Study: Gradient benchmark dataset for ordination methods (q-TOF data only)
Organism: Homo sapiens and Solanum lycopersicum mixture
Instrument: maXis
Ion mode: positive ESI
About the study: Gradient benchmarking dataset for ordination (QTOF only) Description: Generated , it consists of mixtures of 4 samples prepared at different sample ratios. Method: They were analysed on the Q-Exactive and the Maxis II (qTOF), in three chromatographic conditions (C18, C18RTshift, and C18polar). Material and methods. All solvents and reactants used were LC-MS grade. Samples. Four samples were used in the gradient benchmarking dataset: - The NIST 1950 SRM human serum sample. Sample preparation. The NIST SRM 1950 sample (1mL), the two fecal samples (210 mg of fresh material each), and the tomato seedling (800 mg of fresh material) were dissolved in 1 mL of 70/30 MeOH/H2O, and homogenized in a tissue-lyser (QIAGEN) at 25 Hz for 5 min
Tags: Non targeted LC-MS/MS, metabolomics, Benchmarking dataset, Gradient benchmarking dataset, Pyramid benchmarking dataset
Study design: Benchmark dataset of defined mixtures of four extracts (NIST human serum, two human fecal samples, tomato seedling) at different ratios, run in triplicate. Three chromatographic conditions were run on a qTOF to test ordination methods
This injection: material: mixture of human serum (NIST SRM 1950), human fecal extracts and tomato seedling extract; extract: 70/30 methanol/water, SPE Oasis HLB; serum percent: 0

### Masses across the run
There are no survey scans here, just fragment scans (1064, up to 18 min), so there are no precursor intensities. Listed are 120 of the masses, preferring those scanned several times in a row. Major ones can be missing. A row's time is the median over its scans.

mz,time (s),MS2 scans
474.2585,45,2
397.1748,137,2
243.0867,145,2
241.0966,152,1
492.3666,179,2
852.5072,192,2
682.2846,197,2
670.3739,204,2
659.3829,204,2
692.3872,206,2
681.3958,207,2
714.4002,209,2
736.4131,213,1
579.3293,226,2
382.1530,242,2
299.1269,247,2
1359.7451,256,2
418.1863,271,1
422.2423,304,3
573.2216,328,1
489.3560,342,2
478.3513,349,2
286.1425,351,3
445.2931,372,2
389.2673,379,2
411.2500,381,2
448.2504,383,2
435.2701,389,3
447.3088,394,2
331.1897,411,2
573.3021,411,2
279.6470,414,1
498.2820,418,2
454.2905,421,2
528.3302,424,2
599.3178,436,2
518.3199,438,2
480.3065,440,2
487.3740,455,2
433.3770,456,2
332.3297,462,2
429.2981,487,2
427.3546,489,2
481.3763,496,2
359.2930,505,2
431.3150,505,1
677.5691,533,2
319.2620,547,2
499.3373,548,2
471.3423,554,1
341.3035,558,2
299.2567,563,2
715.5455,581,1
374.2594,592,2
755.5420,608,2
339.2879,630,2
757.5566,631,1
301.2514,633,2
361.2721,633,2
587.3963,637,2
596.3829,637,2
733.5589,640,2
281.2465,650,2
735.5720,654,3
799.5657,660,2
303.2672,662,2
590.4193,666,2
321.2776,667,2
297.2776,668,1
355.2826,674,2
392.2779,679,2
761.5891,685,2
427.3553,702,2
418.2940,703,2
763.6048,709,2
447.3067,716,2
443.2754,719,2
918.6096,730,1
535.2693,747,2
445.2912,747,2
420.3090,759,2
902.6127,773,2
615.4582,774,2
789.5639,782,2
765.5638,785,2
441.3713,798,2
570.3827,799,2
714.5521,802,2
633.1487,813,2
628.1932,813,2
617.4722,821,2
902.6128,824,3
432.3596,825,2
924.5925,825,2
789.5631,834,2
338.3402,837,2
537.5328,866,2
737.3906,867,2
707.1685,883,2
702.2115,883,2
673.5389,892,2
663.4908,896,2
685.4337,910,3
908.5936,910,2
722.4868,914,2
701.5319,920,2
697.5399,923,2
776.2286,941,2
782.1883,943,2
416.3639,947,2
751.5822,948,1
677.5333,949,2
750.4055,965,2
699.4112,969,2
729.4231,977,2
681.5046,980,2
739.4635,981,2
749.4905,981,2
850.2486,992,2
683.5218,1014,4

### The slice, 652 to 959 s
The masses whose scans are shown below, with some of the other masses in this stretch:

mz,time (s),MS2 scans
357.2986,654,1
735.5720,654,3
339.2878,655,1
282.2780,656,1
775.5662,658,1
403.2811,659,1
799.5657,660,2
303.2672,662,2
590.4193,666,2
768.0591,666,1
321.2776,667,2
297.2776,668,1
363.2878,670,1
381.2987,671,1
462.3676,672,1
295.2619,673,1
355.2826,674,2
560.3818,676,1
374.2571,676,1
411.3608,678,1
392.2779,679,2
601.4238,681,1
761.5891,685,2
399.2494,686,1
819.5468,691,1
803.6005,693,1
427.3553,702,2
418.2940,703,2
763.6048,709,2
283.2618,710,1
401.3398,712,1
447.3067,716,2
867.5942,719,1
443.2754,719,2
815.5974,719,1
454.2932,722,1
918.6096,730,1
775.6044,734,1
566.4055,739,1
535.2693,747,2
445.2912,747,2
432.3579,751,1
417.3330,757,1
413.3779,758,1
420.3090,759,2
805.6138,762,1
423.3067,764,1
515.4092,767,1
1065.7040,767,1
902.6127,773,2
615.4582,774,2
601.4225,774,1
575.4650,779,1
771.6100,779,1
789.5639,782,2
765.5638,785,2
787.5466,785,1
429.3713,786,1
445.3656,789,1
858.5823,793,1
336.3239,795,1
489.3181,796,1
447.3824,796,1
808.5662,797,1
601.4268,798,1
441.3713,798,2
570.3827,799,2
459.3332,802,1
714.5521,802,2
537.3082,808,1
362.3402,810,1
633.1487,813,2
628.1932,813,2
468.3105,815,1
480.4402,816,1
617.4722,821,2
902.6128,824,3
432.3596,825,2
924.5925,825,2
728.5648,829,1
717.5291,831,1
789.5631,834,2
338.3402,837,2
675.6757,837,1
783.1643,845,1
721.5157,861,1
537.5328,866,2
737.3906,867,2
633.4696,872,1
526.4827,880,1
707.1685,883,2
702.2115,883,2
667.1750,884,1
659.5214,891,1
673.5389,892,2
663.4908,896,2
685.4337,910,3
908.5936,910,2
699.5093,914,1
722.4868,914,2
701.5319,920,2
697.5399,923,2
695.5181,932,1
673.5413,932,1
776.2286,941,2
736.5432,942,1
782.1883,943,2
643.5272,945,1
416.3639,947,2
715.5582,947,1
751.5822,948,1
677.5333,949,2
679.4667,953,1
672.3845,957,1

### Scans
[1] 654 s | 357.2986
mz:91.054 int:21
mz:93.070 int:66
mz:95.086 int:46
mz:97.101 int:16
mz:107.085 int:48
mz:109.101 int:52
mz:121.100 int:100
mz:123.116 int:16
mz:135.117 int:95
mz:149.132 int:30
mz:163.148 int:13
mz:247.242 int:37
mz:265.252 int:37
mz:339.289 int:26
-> C21H40O4, [M+H]+: MG 18:1 or an isomer (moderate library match). The chain is known only by its carbons and double bonds.
Peaks:
  93.070 C7H9+
  95.086 C7H11+
  97.101 C7H13+
  107.085 C8H11+
  109.101 C8H13+
  121.100 C9H13+
  123.116 C9H15+
  135.117 C10H15+
  149.132 C11H17+
  265.252 C18H33O+
  339.289 C21H39O3+

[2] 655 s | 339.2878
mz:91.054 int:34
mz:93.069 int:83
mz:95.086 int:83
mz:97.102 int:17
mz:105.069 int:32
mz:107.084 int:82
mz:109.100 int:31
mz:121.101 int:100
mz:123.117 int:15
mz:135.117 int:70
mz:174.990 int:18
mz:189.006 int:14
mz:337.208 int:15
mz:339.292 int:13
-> Elutes with scan 1, and the two masses fit one molecule, C21H40O4, as [M+H]+ there and [M+H-H2O]+ here. The ion is then C21H39O3+.
Peaks:
  91.054 C7H7+
  93.069 C7H9+
  95.086 C7H11+
  97.102 C7H13+
  105.069 C8H9+
  107.084 C8H11+
  109.100 C8H13+
  121.101 C9H13+
  135.117 C10H15+

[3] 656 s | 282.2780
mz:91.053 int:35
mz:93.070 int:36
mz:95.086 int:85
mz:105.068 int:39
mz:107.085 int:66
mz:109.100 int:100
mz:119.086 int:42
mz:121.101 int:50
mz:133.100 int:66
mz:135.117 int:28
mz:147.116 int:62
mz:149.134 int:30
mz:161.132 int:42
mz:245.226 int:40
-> Ion formula C18H36NO+; adduct and structure open. (p = 0.95).
Peaks:
  91.053 C7H7+
  93.070 C7H9+
  95.086 C7H11+
  105.068 C8H9+
  107.085 C8H11+
  109.100 C8H13+
  119.086 C9H11+
  121.101 C9H13+
  133.100 C10H13+
  135.117 C10H15+
  147.116 C11H15+

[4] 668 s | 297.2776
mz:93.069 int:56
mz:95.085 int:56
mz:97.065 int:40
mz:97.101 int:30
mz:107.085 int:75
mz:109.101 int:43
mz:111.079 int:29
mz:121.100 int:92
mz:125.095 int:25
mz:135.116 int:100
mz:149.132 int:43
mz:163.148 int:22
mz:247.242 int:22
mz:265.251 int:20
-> Ion formula C19H37O2+; adduct and structure open. (p = 1.00).
Peaks:
  93.069 C7H9+
  95.085 C7H11+
  97.065 C6H9O+
  97.101 C7H13+
  107.085 C8H11+
  109.101 C8H13+
  111.079 C7H11O+
  121.100 C9H13+
  125.095 C8H13O+
  135.116 C10H15+
  149.132 C11H17+
  163.148 C12H19+
  247.242 C18H31+
  265.251 C18H33O+

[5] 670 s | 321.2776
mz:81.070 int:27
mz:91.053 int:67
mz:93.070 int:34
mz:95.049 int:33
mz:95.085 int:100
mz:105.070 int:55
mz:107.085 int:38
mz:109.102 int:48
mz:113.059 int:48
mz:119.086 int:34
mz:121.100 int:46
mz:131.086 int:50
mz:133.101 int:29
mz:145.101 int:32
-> Ion formula C21H37O2+; adduct and structure open. (p = 1.00).
Peaks:
  81.070 C6H9+
  91.053 C7H7+
  93.070 C7H9+
  95.049 C6H7O+
  95.085 C7H11+
  105.070 C8H9+
  107.085 C8H11+
  109.102 C8H13+
  113.059 C6H9O2+
  119.086 C9H11+
  121.100 C9H13+
  133.101 C10H13+
  145.101 C11H13+

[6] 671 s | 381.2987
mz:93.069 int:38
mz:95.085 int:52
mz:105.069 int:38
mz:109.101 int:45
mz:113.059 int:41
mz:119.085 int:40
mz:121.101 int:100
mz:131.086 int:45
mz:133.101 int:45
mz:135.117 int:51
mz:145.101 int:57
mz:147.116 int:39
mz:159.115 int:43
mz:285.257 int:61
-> Likely formula C23H40O4 ([M+H]+, ion C23H41O4+). (p = 0.70).
Peaks:
  93.069 C7H9+
  95.085 C7H11+
  105.069 C8H9+
  109.101 C8H13+
  113.059 C6H9O2+
  119.085 C9H11+
  121.101 C9H13+
  131.086 C10H11+
  133.101 C10H13+
  135.117 C10H15+
  145.101 C11H13+
  147.116 C11H15+
  159.115 C12H15+
  285.257 C21H33+

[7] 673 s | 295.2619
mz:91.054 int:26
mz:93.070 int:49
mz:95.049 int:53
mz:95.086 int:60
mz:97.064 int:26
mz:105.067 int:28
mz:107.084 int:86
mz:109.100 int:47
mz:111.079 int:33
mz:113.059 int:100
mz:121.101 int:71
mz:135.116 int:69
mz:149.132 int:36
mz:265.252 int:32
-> Ion formula C19H35O2+; adduct and structure open. (p = 0.99).
Peaks:
  91.054 C7H7+
  93.070 C7H9+
  95.049 C6H7O+
  95.086 C7H11+
  97.064 C6H9O+
  107.084 C8H11+
  109.100 C8H13+
  113.059 C6H9O2+
  121.101 C9H13+
  135.116 C10H15+
  149.132 C11H17+
  265.252 C18H33O+

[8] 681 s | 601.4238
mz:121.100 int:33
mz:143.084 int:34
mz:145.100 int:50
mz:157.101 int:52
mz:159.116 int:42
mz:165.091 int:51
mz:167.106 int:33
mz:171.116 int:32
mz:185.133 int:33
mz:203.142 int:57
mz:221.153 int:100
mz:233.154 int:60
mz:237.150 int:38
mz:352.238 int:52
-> Ion formula C40H57O4+; adduct and structure open. (p = 0.93). Likely class: Prenol lipids.
Peaks:
  121.100 C9H13+
  143.084 C11H11+
  145.100 C11H13+
  157.101 C12H13+
  159.116 C12H15+
  165.091 C10H13O2+
  167.106 C10H15O2+
  171.116 C13H15+
  203.142 C14H19O+
  221.153 C14H21O2+
  233.154 C15H21O2+
  352.238 C24H32O2+•

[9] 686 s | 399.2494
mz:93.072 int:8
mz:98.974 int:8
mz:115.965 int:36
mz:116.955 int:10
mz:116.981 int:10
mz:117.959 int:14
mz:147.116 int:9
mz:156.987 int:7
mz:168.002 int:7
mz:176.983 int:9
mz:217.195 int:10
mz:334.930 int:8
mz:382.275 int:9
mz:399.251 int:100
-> Fragments with one fitting formula: 147.116 C11H15+.

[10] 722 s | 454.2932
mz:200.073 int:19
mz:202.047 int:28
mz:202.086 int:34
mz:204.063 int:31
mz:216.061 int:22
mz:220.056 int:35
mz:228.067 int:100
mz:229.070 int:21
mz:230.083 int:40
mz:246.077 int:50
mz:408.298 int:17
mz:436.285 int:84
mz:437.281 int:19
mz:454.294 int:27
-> Best ion formula, uncertain: C28H40NO4+. A better scan would help confirm this.

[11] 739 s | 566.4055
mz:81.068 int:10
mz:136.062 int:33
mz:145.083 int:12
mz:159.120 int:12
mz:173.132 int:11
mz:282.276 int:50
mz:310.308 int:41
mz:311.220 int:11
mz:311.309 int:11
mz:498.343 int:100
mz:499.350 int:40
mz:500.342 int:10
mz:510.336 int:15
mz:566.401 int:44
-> Neutral losses: C5H8 to 498.343. Fragments with one fitting formula: 173.132 C13H17+.

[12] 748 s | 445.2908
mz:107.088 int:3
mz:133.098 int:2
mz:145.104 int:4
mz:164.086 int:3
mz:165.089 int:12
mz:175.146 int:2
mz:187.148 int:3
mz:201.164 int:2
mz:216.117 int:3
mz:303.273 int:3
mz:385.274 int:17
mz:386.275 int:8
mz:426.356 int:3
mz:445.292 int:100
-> Best ion formula, uncertain: C25H42NaO5+.

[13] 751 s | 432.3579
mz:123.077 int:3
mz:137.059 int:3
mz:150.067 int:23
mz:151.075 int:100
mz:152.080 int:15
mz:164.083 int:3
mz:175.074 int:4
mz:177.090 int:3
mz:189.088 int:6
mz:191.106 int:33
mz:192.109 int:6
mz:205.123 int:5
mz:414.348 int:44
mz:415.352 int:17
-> Ranked ion formulas (unconfirmed): C24H51NO3P+, score 0.33. Neutral losses: H2O to 414.348.

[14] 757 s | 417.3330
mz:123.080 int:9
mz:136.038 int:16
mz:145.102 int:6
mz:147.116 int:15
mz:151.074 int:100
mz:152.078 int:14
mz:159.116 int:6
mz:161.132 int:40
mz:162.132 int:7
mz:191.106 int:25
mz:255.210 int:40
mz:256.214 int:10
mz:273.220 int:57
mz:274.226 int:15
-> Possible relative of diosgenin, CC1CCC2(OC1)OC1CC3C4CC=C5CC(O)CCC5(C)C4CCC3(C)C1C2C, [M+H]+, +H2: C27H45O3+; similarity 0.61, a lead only. Ranked ion formulas (unconfirmed): C27H45O3+, score 0.25. Fragments with one fitting formula: 161.132 C12H17+, 159.116 C12H15+, 147.116 C11H15+, 123.080 C8H11O+.

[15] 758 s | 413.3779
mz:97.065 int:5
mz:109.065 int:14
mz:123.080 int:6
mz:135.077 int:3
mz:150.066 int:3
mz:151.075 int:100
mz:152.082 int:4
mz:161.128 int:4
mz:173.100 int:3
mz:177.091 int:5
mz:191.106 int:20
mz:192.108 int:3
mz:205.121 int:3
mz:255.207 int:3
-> Fragments with one fitting formula: 151.075 C9H11O2+, 123.080 C8H11O+, 109.065 C7H9O+.

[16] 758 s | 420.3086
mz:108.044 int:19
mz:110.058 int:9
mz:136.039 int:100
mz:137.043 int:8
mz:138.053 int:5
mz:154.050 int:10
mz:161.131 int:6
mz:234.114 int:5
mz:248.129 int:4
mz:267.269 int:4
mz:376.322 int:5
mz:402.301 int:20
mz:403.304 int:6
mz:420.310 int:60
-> Likely formula C25H41NO4 ([M+H]+, ion C25H42NO4+). A better scan would help confirm this. (p = 0.78).
Peaks:
  108.044 C6H6NO+
  136.039 C7H6NO2+
  138.053 C7H8NO2+
  154.050 C7H8NO3+
  161.131 C12H17+
  420.310 precursor

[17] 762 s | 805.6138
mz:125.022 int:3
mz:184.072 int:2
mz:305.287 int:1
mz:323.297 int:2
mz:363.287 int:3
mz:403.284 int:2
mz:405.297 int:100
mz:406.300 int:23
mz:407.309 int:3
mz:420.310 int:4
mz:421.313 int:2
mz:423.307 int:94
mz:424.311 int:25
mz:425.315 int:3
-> Best ion formula, uncertain: C46H86NaO9+. This ion alone may not settle the call. (p = 0.69)

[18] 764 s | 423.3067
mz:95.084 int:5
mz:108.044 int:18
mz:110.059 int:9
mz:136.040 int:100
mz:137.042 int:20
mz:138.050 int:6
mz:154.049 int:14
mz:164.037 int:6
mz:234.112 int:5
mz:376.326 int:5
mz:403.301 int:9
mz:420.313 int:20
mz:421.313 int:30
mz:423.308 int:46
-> Fragments with one fitting formula: 154.049 C7H8NO3+, 108.044 C6H6NO+.

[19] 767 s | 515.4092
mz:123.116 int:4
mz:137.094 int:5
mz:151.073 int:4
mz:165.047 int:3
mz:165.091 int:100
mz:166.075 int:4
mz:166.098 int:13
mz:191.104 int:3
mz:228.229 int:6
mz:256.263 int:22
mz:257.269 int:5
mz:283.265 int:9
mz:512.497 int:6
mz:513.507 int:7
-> Best ion formula, uncertain: C33H55O4+. A better scan would help confirm this. (p = 0.75).
Peaks:
  165.091 C10H13O2+
  166.098 C10H14O2+•

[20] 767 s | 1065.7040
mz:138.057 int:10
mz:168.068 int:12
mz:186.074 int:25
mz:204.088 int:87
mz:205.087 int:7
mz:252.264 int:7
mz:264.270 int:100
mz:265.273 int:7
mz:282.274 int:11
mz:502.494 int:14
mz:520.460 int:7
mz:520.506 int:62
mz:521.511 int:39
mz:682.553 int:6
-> Best ion formula, uncertain: C54H101N2O18+. The call may need more than this one scan.

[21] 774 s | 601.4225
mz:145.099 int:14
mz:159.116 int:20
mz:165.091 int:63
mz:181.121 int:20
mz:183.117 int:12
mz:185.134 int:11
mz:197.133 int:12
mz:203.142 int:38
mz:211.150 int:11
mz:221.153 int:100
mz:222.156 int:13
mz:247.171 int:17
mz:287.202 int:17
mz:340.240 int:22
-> Ion formula C40H57O4+; adduct and structure open. A better scan would help confirm this. (p = 0.94).
Peaks:
  159.116 C12H15+
  165.091 C10H13O2+
  181.121 C11H17O2+
  203.142 C14H19O+
  221.153 C14H21O2+

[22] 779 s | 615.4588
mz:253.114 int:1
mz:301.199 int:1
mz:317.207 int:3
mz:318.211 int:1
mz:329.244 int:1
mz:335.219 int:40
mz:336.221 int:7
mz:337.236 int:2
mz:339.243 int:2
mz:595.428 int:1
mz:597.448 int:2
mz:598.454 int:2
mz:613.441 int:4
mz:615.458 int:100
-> Best ion formula, uncertain: C36H64NaO6+. (p = 0.56).
Peaks:
  317.207 C18H30NaO3+
  337.236 C20H33O4+
  615.458 precursor

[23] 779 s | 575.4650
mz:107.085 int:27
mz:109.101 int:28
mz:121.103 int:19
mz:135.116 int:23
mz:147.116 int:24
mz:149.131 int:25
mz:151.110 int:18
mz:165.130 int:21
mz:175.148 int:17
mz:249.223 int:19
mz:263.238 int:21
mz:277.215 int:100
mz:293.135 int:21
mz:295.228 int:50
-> Ion formula C36H63O5+; adduct and structure open. (p = 0.91).
Peaks:
  107.085 C8H11+
  109.101 C8H13+
  135.116 C10H15+
  147.116 C11H15+
  149.131 C11H17+
  277.215 C18H29O2+

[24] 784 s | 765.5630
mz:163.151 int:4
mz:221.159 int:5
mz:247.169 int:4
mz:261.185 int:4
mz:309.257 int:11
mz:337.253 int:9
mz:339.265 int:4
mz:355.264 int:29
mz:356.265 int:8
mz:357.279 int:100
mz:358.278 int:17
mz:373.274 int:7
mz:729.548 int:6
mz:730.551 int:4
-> Best ion formula, uncertain: C48H77O7+. A better scan would help confirm this.

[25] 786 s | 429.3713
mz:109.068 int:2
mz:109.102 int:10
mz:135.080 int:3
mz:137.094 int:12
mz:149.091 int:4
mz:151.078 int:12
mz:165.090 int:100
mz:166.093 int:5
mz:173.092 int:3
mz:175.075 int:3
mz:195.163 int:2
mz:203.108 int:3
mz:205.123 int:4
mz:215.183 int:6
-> Best ion formula, uncertain: C29H49O2+. A better scan would help confirm this. (p = 0.74).
Peaks:
  165.090 C10H13O2+

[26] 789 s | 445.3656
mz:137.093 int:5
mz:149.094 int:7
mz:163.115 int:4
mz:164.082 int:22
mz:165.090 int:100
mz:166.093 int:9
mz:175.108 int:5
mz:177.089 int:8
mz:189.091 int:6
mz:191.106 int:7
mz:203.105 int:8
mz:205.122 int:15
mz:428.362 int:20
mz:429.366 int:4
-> Ion formula C29H49O3+; adduct and structure open. A better scan would help confirm this. (p = 0.98).
Peaks:
  164.082 C10H12O2+•
  165.090 C10H13O2+
  189.091 C12H13O2+
  191.106 C12H15O2+
  205.122 C13H17O2+
  428.362 C29H48O2+•

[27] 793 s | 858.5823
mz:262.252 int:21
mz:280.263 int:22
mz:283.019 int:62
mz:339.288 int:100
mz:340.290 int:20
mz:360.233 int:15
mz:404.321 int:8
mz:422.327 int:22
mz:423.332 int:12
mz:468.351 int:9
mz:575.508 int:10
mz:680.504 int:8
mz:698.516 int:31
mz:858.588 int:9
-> [M+H]+ of C46H84NO11P; a weak lead is CCCCCCCCC=CCCCCCCCC(=O)OCC(COP(=O)(O)OCCNC(=O)CCCC(=O)O)OC(=O)CCCCCCCC=CCCCCCCCC or something close to it. A better scan would help confirm this. (p = 0.56).
Peaks:
  262.252 C18H32N+
  280.263 C18H34NO+
  283.019 C8H12O9P+
  339.288 C21H39O3+
  423.332 C22H47O7+
  468.351 C23H50NO8+
  858.588 precursor

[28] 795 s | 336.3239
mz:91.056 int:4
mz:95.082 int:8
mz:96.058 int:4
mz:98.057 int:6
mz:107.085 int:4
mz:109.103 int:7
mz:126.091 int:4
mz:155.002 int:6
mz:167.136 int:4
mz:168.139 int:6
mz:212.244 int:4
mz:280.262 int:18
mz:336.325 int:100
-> Ion formula C22H42NO+; adduct and structure open. A better scan would help confirm this.

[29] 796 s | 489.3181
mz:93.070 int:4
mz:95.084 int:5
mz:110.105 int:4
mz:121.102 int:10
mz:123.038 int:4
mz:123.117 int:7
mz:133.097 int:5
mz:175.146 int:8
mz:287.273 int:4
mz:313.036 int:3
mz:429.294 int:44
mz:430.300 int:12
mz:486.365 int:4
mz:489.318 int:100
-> Best ion formula, uncertain: C27H46NaO6+. A better scan would help confirm this. (p = 0.75).
Peaks:
  93.070 C7H9+
  123.117 C9H15+
  287.273 C21H35+
  429.294 C25H42NaO4+
  489.318 precursor

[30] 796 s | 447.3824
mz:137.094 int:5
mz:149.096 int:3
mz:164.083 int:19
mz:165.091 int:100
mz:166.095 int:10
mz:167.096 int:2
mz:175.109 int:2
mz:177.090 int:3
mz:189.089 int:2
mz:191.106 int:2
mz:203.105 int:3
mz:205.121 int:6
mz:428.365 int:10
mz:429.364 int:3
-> [M+H]+ of C29H50O3; a weak lead is Cc1c(C)c2c(c(C)c1O)CCC(C)(CCCC(C)CC(O)CC(C)CCCC(C)C)O2 or something close to it. (p = 0.52).
Peaks:
  164.083 C10H12O2+•
  165.091 C10H13O2+
  205.121 C13H17O2+

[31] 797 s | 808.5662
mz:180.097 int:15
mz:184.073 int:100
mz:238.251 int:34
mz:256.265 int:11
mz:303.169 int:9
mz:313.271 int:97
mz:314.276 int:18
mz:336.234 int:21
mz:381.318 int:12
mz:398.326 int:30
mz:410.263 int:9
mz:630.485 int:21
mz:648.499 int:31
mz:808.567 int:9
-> Likely formula C42H82NO11P ([M+H]+, ion C42H83NO11P+). (p = 0.77).
Peaks:
  184.073 C5H15NO4P+
  238.251 C16H32N+
  313.271 C19H37O3+
  398.326 C23H44NO4+
  410.263 C19H41NO6P+
  630.485 C35H69NO6P+
  808.567 precursor
Possible structures (probability):
  40% CCCCCCCCCCCCCCCC(=O)OCC(COP(=O)([O-])OCC[N+](C)(C)C)OC(=O)CCCCCCCC1OOC(CCCCCCCC)O1 as [M+H]+
  3% CCCCCCCCCCCCCCCC(=O)OCC(COP(=O)(O)OCC[N+](C)(C)C)OC(=O)CCCCCCCC1OOOC1CCCCCCCC as [M]+
  57% none of these

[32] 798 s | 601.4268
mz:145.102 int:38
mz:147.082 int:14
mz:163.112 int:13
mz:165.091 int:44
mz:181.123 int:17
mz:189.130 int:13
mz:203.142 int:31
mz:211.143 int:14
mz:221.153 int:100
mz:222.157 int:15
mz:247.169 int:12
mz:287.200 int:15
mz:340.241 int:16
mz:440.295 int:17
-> Fragments with one fitting formula: 163.112 C11H15O+.

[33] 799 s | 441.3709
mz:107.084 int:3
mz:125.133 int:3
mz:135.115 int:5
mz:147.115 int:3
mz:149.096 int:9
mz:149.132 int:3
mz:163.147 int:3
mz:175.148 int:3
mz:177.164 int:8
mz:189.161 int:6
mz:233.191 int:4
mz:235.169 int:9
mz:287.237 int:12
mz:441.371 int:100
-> Likely formula C30H48O2 ([M+H]+, ion C30H49O2+).

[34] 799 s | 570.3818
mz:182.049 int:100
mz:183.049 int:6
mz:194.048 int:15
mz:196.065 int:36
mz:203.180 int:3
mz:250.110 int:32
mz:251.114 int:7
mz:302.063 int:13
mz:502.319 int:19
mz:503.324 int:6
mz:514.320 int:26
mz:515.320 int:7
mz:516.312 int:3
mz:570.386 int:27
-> Neutral losses: C4H8 to 514.320, C5H8 to 502.319.

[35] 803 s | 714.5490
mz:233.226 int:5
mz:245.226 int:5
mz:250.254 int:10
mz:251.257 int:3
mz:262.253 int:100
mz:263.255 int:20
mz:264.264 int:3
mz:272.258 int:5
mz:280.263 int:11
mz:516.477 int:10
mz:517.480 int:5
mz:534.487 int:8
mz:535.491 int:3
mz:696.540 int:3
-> Likely formula C40H75NO9 ([M+H]+, ion C40H76NO9+). (p = 0.99).
Peaks:
  233.226 C17H29+
  262.253 C18H32N+
  272.258 C16H34NO2+
  280.263 C18H34NO+
  516.477 C34H62NO2+
  517.480 C31H65O5+
  534.487 C34H64NO3+

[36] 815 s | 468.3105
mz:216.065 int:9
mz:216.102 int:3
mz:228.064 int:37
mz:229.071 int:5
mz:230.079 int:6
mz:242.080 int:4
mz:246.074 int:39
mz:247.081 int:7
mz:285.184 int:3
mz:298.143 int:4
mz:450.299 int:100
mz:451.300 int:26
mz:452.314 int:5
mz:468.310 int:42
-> Ion formula C29H42NO4+; adduct and structure open. (p = 0.92).
Peaks:
  216.065 C12H10NO3+
  228.064 C13H10NO3+
  230.079 C13H12NO3+
  242.080 C14H12NO3+
  246.074 C13H12NO4+
  450.299 C29H40NO3+
  468.310 precursor

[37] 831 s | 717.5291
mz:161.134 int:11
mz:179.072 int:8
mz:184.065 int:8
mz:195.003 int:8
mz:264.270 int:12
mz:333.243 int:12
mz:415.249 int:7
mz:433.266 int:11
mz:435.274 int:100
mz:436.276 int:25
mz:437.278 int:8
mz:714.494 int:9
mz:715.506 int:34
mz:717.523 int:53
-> Unknown.

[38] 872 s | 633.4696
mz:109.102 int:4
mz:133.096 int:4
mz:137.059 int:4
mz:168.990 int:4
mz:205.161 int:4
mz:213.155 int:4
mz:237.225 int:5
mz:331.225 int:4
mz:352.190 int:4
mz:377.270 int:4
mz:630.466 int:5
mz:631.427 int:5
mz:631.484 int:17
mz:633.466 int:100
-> Fragments with one fitting formula: 137.059 C8H9O2+, 133.096 C5H13N2O2+.

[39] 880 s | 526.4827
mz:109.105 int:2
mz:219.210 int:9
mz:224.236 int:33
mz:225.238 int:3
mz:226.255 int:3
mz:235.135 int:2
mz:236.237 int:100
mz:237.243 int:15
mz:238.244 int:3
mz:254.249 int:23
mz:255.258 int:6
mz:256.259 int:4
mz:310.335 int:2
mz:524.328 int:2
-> Ion formula C32H64NO4+; adduct and structure open. (p = 1.00).
Peaks:
  219.210 C16H27+
  224.236 C15H30N+
  236.237 C16H30N+

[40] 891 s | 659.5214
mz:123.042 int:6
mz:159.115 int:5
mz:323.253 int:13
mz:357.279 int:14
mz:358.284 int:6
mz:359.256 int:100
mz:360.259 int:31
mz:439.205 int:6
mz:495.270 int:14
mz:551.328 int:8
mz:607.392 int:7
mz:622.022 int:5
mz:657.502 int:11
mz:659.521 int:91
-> Best ion formula, uncertain: C39H72NaO6+. A better scan would help confirm this. (p = 0.74).
Peaks:
  123.042 C5H8NaO2+
  323.253 C18H36NaO3+
  359.256 C23H35O3+
  659.521 precursor

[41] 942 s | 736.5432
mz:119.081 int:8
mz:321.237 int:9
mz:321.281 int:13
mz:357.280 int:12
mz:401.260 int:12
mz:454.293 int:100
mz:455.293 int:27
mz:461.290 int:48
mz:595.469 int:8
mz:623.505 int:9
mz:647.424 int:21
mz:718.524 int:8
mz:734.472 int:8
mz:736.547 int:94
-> Best ion formula, uncertain: C44H75NNaO6+. This ion alone may not settle the call. (p = 0.65).
Peaks:
  454.293 C28H40NO4+
  461.290 C27H41O6+
  736.547 precursor

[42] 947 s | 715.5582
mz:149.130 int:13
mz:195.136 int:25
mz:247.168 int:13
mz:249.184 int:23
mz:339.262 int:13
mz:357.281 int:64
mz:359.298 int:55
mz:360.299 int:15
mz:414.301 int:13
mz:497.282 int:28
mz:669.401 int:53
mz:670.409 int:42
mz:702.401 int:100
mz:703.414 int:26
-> Not annotated.

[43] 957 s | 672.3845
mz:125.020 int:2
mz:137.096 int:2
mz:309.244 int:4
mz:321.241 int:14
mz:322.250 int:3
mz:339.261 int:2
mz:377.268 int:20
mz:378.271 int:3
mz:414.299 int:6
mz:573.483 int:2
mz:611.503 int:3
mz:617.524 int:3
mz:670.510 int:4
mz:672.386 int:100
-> Fragments with one fitting formula: 137.096 C9H13O+.

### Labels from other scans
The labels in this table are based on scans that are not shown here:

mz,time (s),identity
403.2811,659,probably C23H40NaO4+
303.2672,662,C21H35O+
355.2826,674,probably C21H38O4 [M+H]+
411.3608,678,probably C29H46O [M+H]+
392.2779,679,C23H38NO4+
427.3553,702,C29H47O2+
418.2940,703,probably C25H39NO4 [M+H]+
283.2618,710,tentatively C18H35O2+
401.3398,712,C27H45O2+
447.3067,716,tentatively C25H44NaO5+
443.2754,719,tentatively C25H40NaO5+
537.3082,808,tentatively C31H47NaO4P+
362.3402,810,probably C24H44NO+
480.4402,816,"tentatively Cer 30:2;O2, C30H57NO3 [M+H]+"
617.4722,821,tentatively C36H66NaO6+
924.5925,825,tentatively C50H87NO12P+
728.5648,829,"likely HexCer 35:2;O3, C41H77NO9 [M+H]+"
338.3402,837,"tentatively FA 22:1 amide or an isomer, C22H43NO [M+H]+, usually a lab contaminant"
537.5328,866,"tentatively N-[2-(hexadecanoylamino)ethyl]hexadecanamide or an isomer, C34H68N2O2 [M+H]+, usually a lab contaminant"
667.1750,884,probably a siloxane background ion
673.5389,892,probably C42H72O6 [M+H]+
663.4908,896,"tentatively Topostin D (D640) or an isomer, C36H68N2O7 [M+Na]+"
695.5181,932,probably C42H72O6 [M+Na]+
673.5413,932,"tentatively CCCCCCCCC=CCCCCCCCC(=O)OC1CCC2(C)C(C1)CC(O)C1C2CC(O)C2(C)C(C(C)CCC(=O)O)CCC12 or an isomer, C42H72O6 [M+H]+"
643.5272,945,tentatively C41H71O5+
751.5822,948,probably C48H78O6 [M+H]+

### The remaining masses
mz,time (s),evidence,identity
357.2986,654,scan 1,"tentatively MG 18:1 or an isomer, C21H40O4 [M+H]+"
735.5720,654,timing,probably [2M+Na]+ of the molecule that gives 357.2986 (tentatively MG 18:1 or an isomer)
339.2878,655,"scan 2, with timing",probably [M+H-H2O]+ of the molecule that gives 357.2986 (tentatively MG 18:1 or an isomer)
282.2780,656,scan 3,C18H36NO+
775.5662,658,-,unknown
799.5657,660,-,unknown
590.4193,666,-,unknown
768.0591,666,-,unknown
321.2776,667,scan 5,C21H37O2+
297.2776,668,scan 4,C19H37O2+
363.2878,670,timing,probably [M+H-H2O]+ of the molecule that gives 381.2987 (C23H40O4)
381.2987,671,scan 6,probably C23H40O4 [M+H]+
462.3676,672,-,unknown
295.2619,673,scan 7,C19H35O2+
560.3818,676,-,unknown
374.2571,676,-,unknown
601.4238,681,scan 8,C40H57O4+
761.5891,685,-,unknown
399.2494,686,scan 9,unknown
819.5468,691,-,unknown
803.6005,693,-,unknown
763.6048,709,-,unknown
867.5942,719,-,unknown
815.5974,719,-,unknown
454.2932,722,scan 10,tentatively C28H40NO4+
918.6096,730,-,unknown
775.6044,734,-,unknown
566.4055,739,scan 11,unknown
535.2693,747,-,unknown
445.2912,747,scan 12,tentatively C25H42NaO5+
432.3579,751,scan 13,unknown
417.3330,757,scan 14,unknown
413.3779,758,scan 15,unknown
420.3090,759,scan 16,probably C25H41NO4 [M+H]+
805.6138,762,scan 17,tentatively C46H86NaO9+
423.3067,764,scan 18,unknown
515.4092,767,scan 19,tentatively C33H55O4+
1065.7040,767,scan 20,tentatively C54H101N2O18+
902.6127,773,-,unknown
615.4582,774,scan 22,tentatively C36H64NaO6+
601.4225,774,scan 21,probably C40H57O4+
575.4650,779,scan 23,C36H63O5+
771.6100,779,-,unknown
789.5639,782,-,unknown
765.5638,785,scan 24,tentatively C48H77O7+
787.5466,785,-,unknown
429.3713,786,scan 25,tentatively C29H49O2+
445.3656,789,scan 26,probably C29H49O3+
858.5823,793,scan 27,"tentatively CCCCCCCCC=CCCCCCCCC(=O)OCC(COP(=O)(O)OCCNC(=O)CCCC(=O)O)OC(=O)CCCCCCCC=CCCCCCCCC or an isomer, C46H84NO11P [M+H]+"
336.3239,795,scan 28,probably C22H42NO+
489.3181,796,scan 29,tentatively C27H46NaO6+
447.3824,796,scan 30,"tentatively Cc1c(C)c2c(c(C)c1O)CCC(C)(CCCC(C)CC(O)CC(C)CCCC(C)C)O2 or an isomer, C29H50O3 [M+H]+"
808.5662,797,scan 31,probably C42H82NO11P [M+H]+
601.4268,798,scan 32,unknown
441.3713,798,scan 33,probably C30H48O2 [M+H]+
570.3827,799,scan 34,unknown
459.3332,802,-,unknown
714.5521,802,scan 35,probably C40H75NO9 [M+H]+
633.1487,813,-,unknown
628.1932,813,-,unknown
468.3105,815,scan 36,C29H42NO4+
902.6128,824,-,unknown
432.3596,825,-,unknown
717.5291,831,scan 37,unknown
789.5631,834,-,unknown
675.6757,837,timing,"probably [2M+H]+ of the molecule that gives 338.3402 (tentatively FA 22:1 amide or an isomer), usually a lab contaminant"
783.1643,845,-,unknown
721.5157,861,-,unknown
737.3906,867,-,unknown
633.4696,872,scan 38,unknown
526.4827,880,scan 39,C32H64NO4+
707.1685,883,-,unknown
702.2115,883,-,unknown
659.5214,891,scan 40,tentatively C39H72NaO6+
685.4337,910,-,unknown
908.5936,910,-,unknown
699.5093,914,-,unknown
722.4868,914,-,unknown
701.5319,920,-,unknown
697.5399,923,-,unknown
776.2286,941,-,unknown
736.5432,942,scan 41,tentatively C44H75NNaO6+
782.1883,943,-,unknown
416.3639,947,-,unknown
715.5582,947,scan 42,unknown
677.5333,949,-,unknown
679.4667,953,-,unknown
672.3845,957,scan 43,unknown

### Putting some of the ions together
- At 654 s, 3 masses probably come from one molecule, tentatively MG 18:1 or an isomer (C21H40O4): 357.2986 [M+H]+, 339.2878 [M+H-H2O]+ and 735.5720 [2M+Na]+.
- At 671 s, 2 masses probably come from one molecule, C23H40O4: 381.2987 [M+H]+ and 363.2878 [M+H-H2O]+.
- At 837 s, 2 masses probably come from one molecule, tentatively FA 22:1 amide or an isomer (C22H43NO), usually a lab contaminant: 338.3402 [M+H]+ and 675.6757 [2M+H]+.